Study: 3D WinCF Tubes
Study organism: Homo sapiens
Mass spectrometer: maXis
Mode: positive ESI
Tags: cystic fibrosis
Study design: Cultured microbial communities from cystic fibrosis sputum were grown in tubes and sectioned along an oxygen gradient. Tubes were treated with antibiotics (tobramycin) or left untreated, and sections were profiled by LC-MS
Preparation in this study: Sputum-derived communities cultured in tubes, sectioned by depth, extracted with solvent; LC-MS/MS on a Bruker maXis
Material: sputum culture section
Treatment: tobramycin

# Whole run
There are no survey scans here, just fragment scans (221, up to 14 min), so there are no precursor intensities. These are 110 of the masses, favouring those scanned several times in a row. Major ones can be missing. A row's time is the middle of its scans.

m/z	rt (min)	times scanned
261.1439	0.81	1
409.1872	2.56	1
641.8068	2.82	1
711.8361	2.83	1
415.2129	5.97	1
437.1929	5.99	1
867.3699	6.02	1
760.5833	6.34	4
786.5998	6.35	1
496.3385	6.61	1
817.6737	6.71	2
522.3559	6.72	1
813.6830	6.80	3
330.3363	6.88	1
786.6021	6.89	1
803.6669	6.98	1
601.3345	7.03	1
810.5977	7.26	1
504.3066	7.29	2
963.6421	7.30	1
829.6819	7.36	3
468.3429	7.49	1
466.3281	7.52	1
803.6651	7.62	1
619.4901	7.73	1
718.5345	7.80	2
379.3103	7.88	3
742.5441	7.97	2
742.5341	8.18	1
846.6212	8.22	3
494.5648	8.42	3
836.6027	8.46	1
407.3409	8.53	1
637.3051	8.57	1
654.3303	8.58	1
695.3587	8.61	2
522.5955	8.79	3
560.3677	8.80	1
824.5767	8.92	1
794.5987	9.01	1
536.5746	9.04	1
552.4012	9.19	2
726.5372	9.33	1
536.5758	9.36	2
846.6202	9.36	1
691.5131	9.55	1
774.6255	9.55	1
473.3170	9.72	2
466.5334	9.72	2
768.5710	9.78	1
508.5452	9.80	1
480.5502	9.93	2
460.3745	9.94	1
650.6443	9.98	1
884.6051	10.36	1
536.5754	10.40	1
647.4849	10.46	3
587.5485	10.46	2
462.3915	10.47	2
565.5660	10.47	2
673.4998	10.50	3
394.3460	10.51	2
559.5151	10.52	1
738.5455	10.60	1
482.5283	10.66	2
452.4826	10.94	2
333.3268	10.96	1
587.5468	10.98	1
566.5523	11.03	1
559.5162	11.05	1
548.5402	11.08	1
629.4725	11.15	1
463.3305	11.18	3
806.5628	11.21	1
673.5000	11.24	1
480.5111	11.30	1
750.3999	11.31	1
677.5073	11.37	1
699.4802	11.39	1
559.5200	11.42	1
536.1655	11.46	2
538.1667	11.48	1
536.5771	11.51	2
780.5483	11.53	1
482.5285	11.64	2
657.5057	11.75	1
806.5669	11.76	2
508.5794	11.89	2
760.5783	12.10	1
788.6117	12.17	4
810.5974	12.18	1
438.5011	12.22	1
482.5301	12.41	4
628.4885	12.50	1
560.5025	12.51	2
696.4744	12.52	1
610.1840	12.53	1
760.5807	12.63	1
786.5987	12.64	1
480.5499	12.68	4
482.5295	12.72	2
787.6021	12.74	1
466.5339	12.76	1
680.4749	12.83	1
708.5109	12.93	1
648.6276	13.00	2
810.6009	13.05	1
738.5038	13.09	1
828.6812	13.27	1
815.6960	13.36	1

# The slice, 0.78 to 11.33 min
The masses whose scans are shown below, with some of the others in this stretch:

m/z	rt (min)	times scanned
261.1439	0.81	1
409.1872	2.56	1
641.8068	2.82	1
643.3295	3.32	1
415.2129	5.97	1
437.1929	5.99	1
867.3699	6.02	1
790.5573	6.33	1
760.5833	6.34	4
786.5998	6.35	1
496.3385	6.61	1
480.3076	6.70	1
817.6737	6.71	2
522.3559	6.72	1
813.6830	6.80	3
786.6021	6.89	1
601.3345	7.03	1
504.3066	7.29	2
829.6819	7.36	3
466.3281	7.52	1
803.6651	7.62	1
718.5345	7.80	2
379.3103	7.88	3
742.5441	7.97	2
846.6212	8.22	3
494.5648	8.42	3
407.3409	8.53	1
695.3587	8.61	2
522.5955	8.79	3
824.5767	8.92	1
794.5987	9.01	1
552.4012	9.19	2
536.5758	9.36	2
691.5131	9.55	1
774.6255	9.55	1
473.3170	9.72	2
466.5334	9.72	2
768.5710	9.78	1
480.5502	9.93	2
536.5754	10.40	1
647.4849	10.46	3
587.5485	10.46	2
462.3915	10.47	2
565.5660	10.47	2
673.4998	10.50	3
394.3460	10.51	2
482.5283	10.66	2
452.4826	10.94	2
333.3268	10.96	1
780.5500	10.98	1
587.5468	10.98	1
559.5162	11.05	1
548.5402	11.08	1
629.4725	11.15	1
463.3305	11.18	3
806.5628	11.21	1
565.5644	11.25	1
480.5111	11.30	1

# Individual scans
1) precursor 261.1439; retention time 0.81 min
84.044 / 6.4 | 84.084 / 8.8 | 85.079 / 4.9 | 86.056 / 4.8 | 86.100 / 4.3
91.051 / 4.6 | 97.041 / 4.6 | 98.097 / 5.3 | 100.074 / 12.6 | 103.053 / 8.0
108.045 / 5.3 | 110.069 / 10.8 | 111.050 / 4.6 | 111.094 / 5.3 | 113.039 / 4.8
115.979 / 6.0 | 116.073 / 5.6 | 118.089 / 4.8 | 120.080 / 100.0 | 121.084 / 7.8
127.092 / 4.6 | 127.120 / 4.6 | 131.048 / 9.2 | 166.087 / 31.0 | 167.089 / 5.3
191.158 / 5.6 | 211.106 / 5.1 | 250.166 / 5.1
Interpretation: By mass alone: 98.097 C6H12N+.

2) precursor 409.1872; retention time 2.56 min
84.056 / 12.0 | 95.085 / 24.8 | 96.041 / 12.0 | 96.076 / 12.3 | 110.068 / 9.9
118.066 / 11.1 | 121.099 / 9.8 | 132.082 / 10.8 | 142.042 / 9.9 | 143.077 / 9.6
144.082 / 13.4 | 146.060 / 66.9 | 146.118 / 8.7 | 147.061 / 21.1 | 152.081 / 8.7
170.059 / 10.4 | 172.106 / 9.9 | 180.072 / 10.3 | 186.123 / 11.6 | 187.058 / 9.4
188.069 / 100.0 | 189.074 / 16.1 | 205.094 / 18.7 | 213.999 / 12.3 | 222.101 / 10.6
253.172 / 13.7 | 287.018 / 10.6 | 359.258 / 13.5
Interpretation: Likely formula C22H24N4O4 ([M+H]+, ion C22H25N4O4+).
Peaks: m/z 84.056 C3H6N3+; m/z 95.085 C7H11+; m/z 118.066 C8H8N+; m/z 132.082 C9H10N+; m/z 144.082 C10H10N+; m/z 146.060 C9H8NO+; m/z 146.118 C7H16NO2+; m/z 152.081 C7H10N3O+; m/z 170.059 C11H8NO+; m/z 172.106 C7H14N3O2+; m/z 186.123 C8H16N3O2+; m/z 188.069 C11H10NO2+; m/z 205.094 C6H13N4O4+; m/z 222.101 C14H12N3+

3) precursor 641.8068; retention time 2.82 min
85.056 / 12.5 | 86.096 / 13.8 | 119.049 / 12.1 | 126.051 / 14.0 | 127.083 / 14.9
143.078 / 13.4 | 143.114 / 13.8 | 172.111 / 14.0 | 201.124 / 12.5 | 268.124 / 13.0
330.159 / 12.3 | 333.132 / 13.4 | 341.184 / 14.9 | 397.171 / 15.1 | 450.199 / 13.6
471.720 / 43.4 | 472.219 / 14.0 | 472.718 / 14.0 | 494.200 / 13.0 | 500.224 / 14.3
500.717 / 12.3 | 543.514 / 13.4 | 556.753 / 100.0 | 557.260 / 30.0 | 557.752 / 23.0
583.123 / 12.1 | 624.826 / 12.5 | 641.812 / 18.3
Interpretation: By mass alone: 86.096 C5H12N+.

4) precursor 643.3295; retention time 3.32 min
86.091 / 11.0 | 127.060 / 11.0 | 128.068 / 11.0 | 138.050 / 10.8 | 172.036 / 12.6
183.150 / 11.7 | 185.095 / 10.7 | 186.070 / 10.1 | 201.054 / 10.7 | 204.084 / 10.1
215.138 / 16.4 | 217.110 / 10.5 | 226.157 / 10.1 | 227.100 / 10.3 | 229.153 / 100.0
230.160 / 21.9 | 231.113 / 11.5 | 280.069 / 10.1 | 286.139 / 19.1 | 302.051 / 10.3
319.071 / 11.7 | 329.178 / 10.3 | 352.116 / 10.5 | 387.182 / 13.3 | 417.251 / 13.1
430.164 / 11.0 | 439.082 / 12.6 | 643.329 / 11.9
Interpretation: Likely formula C28H46N6O11 ([M+H]+, ion C28H47N6O11+). This scan alone may not settle the call.
Peaks: m/z 127.060 C4H7N4O+; m/z 172.036 C5H6N3O4+; m/z 183.150 C10H19N2O+; m/z 185.095 C13H13O+; m/z 201.054 C12H9O3+; m/z 215.138 C10H19N2O3+; m/z 226.157 C16H20N+; m/z 229.153 C11H21N2O3+; m/z 230.160 C9H20N5O2+; m/z 231.113 C13H15N2O2+; m/z 286.139 C12H20N3O5+; m/z 643.329 C28H47N6O11+ precursor

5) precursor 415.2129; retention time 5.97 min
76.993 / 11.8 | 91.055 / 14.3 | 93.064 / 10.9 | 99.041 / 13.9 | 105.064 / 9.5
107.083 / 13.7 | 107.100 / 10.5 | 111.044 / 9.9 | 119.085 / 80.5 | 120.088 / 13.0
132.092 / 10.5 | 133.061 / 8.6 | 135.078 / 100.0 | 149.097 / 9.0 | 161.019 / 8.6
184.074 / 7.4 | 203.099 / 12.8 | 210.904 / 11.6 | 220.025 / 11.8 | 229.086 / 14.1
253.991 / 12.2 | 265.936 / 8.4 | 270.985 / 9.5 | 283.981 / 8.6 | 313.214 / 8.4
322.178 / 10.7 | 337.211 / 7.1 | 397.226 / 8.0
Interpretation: Ion formula probably C24H31O6+. This scan alone may not settle the call. Much of the strong signal is not assigned to this ion.

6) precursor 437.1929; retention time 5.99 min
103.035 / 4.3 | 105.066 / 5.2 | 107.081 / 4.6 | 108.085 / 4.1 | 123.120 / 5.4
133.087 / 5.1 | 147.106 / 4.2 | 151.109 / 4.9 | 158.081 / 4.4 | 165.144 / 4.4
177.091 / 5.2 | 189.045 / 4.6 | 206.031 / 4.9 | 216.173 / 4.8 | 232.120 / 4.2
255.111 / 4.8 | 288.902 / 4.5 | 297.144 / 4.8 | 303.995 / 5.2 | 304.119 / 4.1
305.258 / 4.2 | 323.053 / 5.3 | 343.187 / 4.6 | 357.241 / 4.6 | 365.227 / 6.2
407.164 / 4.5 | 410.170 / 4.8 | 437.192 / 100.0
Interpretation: Ion formula probably C24H30NaO6+. This scan alone may not settle the call.

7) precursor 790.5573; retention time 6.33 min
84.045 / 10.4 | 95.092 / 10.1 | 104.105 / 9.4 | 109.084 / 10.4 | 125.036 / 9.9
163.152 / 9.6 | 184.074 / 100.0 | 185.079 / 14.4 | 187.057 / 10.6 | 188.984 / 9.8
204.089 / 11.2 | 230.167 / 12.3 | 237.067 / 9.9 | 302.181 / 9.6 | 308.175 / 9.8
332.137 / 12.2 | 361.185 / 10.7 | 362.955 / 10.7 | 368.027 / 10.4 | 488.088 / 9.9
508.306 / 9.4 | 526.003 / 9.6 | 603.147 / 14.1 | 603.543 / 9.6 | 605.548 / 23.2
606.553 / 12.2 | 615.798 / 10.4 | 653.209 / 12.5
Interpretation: A weak lead: PC 34:2;O2, C42H80NO10P, [M+H]+.
Peaks: m/z 84.045 C4H6NO+; m/z 125.036 C3H10O3P+; m/z 603.543 C36H76O4P+; m/z 605.548 C39H73O4+; m/z 606.553 C35H77NO4P+

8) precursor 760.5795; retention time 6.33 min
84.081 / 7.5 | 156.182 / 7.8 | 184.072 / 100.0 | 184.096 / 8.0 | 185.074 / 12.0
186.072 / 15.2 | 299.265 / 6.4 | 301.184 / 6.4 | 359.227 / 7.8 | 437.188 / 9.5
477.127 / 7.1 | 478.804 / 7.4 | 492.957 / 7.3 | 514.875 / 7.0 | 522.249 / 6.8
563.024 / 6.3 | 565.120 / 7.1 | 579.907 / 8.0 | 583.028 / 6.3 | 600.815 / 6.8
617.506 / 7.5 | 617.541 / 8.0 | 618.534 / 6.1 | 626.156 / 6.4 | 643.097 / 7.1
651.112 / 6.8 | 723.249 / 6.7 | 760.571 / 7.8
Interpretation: A weak lead: PC 34:1, C42H82NO8P, [M+H]+.
Peaks: m/z 84.081 C5H10N+; m/z 184.096 C9H14NO3+; m/z 617.506 C39H70O3P+

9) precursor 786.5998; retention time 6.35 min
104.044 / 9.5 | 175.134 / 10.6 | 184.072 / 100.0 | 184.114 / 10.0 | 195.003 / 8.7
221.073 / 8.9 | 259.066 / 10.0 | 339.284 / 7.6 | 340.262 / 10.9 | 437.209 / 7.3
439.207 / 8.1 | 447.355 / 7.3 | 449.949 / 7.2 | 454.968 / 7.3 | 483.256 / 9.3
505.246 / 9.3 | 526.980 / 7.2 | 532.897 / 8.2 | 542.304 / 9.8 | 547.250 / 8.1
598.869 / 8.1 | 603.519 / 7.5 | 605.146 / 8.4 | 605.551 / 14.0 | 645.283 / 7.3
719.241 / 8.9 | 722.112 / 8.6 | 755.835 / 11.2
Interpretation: phosphatidylcholine; PC 36:2; C44H84NO8P; [M+H]+.
Peaks: m/z 175.134 C9H19O3+; m/z 195.003 C5H8O6P+; m/z 447.355 C25H52O4P+; m/z 605.551 C39H73O4+

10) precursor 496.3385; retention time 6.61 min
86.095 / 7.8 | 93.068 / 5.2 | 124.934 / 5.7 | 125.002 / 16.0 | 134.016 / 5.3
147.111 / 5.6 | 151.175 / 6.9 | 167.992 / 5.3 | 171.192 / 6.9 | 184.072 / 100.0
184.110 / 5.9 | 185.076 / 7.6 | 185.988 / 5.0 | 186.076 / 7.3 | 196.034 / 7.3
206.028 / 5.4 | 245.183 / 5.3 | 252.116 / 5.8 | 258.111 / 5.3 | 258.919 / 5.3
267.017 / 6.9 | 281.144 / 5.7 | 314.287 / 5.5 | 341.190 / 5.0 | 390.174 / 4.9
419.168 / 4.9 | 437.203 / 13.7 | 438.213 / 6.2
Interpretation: Composition C24H51NO7P+; not identified further.
Peaks: m/z 186.076 C8H12NO4+

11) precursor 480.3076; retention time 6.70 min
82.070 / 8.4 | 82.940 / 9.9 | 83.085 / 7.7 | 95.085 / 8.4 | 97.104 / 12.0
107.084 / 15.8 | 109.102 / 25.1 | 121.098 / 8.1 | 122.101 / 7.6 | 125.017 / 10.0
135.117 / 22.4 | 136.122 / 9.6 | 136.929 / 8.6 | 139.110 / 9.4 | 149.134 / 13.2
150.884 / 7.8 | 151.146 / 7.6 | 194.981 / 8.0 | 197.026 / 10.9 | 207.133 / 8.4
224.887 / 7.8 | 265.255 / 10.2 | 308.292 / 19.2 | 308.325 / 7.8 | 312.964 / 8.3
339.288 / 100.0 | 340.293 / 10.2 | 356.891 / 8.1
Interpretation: [M+H]+ of LPE 18:1, C23H46NO7P (rule-based lipid annotation).
Peaks: m/z 83.085 C6H11+; m/z 95.085 C7H11+; m/z 107.084 C8H11+; m/z 135.117 C10H15+; m/z 308.292 C20H38NO+; m/z 339.288 C21H39O3+

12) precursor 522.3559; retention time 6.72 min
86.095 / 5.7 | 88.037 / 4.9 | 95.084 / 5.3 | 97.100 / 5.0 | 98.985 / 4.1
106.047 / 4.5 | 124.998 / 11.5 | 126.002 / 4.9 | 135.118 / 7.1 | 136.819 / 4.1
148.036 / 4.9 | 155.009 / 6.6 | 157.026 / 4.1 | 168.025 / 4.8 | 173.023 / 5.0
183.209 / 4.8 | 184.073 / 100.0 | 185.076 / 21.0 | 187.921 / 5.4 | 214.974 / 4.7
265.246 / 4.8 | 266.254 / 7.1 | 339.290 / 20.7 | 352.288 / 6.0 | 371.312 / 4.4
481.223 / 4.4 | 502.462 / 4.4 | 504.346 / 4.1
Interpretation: Composition C26H53NO7P+; not identified further.
Peaks: m/z 86.095 C5H12N+; m/z 95.084 C7H11+; m/z 97.100 C7H13+; m/z 98.985 H4O4P+; m/z 155.009 C3H8O5P+; m/z 157.026 C3H10O5P+; m/z 183.209 C13H27+; m/z 339.290 C21H39O3+; m/z 371.312 C22H43O4+; m/z 504.346 C26H51NO6P+ loss of H2O

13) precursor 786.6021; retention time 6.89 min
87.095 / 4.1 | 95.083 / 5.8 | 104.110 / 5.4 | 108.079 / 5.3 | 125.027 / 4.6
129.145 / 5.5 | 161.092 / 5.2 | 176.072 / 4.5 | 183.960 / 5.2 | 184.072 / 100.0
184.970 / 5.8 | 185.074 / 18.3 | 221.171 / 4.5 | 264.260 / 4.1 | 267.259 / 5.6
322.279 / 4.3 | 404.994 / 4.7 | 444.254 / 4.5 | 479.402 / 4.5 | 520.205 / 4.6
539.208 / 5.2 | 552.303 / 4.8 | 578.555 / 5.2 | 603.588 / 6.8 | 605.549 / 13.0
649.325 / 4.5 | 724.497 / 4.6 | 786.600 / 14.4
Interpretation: PC 36:2, C44H84NO8P, [M+H]+; phosphatidylcholine by its class-specific fragments.
Peaks: m/z 108.079 C7H10N+; m/z 176.072 C10H10NO2+; m/z 605.549 C39H73O4+; m/z 786.600 C44H85NO8P+ precursor

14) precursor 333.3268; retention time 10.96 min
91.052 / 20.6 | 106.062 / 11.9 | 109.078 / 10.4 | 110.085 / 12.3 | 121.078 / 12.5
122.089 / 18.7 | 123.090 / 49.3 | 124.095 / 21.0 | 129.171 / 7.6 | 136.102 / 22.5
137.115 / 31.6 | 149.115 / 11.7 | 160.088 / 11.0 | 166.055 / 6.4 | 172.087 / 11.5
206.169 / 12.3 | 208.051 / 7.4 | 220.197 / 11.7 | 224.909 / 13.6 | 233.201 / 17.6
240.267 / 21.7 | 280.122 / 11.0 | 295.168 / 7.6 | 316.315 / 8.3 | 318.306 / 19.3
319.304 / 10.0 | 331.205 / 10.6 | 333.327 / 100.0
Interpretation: Ion formula probably C22H41N2+. Much of the strong signal is not assigned to this ion.

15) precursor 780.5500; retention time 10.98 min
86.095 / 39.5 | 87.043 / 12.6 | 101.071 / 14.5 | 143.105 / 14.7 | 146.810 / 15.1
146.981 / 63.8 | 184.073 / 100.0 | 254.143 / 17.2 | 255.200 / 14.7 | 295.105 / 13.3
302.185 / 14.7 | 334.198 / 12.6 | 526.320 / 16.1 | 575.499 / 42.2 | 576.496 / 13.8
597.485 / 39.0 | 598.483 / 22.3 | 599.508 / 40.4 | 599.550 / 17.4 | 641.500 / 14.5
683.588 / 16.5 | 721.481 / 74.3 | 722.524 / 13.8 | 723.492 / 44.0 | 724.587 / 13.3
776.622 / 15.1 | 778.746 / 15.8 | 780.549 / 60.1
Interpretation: Ion formula probably C42H80NNaO8P+.
Peaks: m/z 86.095 C5H12N+; m/z 87.043 C4H7O2+; m/z 143.105 C8H15O2+; m/z 146.981 C2H5NaO4P+; m/z 295.105 C13H21NaO4P+; m/z 526.320 C26H50NNaO6P+; m/z 599.508 C34H73NaO4P+; m/z 599.550 C37H76O3P+; m/z 721.481 C39H71NaO8P+ loss of C3H9N; m/z 723.492 C39H73NaO8P+ loss of C3H7N; m/z 780.549 C42H80NNaO8P+ precursor

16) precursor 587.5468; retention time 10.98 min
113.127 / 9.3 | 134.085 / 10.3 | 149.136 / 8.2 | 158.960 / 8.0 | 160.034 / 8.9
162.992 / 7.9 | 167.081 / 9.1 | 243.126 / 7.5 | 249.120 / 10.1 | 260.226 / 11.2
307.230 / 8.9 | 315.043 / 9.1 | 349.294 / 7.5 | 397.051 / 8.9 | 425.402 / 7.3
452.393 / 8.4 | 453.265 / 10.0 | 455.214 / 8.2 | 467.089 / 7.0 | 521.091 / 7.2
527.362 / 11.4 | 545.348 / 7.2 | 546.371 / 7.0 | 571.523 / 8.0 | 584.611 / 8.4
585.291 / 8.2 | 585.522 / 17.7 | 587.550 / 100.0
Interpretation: Composition C36H72N2NaO2+; not identified further. This ion alone may not settle the call.

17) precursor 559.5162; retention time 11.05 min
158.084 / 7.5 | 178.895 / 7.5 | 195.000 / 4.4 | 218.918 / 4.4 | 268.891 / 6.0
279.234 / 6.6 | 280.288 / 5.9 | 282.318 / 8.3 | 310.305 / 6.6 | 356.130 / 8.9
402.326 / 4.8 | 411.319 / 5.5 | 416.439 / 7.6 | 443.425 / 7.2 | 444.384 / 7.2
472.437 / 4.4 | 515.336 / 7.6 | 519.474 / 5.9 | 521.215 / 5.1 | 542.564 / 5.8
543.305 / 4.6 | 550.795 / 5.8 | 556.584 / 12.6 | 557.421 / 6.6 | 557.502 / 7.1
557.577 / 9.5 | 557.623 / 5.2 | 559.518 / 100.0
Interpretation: Ion formula probably C34H68N2NaO2+. This ion alone may not settle the call.

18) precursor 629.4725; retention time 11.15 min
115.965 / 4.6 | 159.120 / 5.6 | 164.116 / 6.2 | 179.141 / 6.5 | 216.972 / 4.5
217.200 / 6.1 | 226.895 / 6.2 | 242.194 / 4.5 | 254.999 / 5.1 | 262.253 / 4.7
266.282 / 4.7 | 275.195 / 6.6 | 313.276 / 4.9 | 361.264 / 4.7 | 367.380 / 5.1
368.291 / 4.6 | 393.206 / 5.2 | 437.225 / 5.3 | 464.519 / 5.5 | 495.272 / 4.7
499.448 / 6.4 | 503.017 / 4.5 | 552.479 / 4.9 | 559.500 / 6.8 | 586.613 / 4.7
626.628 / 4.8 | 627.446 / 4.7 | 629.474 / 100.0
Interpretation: Ion formula probably C37H66NaO6+. This ion alone may not settle the call.

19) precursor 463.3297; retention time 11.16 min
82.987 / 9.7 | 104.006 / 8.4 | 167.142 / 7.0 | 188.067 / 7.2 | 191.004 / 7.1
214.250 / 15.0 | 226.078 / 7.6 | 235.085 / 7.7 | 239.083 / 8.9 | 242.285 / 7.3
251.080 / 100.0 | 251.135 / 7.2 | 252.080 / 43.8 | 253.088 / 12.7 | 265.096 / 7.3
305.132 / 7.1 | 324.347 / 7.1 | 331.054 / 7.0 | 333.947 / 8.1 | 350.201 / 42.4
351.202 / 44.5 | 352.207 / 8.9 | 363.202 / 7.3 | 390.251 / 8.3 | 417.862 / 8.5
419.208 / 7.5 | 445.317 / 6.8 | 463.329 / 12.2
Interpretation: Tentatively 1,4-bis(octylamino)anthracene-9,10-dione, CCCCCCCCNc1ccc(NCCCCCCCC)c2c1C(=O)c1ccccc1C2=O or a related isomer (C30H42N2O2, [M+H]+). This scan alone may not settle the call.
Peaks: m/z 167.142 C11H19O+; m/z 235.085 C15H11N2O+; m/z 239.083 C19H11+; m/z 242.285 C16H36N+; m/z 251.080 C15H11N2O2+; m/z 265.096 C16H13N2O2+; m/z 445.317 C30H41N2O+ loss of H2O; m/z 463.329 C30H43N2O2+ precursor
Possible structures for C30H42N2O2 [M+H]+ (probability): 1,4-bis(octylamino)anthracene-9,10-dione, CCCCCCCCNc1ccc(NCCCCCCCC)c2c1C(=O)c1ccccc1C2=O 0.23; 1,4-bis(2-ethylhexylamino)anthracene-9,10-dione, CCCCC(CC)CNc1ccc(NCC(CC)CCCC)c2c1C(=O)c1ccccc1C2=O 0.23; not listed 0.54

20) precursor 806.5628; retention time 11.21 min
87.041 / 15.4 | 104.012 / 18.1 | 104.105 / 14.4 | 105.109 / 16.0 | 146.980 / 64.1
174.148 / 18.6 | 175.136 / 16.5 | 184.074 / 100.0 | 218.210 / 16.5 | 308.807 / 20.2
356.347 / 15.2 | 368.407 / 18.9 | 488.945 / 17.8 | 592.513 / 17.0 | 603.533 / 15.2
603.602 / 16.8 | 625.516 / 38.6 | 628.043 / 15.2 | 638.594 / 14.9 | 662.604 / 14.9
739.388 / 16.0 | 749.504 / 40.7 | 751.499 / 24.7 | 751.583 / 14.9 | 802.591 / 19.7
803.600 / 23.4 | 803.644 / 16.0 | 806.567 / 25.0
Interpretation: Ion formula probably C46H81NO8P+. This scan alone may not settle the call.

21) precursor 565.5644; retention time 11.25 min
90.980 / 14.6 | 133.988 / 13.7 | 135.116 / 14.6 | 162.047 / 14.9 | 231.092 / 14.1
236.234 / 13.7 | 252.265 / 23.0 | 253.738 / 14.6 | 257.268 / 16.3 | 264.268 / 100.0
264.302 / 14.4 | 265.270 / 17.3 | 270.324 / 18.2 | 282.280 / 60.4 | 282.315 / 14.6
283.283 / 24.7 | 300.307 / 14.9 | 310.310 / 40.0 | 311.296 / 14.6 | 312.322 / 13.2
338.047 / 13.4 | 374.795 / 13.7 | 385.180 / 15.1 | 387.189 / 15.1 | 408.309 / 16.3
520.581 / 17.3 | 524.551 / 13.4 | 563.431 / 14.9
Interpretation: Ion formula probably C36H73N2O2+. This scan alone may not settle the call. Much of the strong signal is not assigned to this ion.

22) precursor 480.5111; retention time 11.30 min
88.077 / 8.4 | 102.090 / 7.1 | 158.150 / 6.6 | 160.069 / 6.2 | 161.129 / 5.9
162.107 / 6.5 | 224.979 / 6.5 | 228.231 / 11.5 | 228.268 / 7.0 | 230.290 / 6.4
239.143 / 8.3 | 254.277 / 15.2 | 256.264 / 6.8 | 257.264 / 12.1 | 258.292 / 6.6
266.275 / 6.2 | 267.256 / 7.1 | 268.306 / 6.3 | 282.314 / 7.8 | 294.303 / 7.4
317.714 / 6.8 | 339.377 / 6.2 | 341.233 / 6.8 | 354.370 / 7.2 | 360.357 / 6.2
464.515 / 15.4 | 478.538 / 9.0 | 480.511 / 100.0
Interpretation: Ion formula probably C32H66NO+. This scan alone may not settle the call.

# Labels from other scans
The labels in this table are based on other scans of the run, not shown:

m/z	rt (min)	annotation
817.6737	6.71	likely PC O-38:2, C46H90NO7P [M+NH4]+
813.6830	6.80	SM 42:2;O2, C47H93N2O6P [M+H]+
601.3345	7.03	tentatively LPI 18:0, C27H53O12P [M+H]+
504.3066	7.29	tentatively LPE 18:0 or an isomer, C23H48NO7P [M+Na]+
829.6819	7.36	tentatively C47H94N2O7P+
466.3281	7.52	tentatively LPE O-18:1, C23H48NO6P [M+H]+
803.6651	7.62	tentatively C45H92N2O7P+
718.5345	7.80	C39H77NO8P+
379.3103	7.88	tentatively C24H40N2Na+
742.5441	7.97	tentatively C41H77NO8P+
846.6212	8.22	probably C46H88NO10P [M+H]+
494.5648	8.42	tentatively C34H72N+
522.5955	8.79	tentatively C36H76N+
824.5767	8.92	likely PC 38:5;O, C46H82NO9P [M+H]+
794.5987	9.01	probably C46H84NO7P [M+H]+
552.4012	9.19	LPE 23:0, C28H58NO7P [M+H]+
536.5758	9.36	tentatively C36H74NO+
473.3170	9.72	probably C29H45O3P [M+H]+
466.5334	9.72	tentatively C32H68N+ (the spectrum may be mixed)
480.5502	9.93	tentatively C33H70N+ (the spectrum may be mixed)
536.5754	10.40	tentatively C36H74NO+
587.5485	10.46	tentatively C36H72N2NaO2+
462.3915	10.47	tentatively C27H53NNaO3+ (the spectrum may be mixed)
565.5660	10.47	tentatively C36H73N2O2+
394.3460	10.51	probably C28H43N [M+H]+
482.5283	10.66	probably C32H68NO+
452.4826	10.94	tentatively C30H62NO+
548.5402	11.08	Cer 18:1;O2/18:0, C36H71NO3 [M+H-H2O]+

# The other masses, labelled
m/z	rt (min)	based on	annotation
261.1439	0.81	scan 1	unknown
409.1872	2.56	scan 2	probably C22H24N4O4 [M+H]+
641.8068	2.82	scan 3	unknown
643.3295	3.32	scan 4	probably C28H46N6O11 [M+H]+
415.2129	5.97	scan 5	tentatively C24H31O6+ (the spectrum may be mixed)
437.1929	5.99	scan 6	tentatively C24H30NaO6+
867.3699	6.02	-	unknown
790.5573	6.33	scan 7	tentatively PC 34:2;O2, C42H80NO10P [M+H]+
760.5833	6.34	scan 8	tentatively PC 34:1, C42H82NO8P [M+H]+
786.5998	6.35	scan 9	PC 36:2, C44H84NO8P [M+H]+
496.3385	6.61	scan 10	C24H51NO7P+
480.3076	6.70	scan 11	LPE 18:1, C23H46NO7P [M+H]+
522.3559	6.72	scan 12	C26H53NO7P+
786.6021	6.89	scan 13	PC 36:2, C44H84NO8P [M+H]+
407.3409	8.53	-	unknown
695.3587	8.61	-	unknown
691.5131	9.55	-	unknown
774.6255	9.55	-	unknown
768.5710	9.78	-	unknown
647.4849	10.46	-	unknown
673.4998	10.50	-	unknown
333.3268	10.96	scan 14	tentatively C22H41N2+ (the spectrum may be mixed)
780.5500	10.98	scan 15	tentatively C42H80NNaO8P+
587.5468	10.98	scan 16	probably C36H72N2NaO2+
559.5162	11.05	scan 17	tentatively C34H68N2NaO2+
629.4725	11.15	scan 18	tentatively C37H66NaO6+
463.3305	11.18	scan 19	tentatively 1,4-bis(octylamino)anthracene-9,10-dione or an isomer, C30H42N2O2 [M+H]+, usually a lab contaminant
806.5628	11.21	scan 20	tentatively C46H81NO8P+
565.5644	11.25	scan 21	tentatively C36H73N2O2+ (the spectrum may be mixed)
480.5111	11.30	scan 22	tentatively C32H66NO+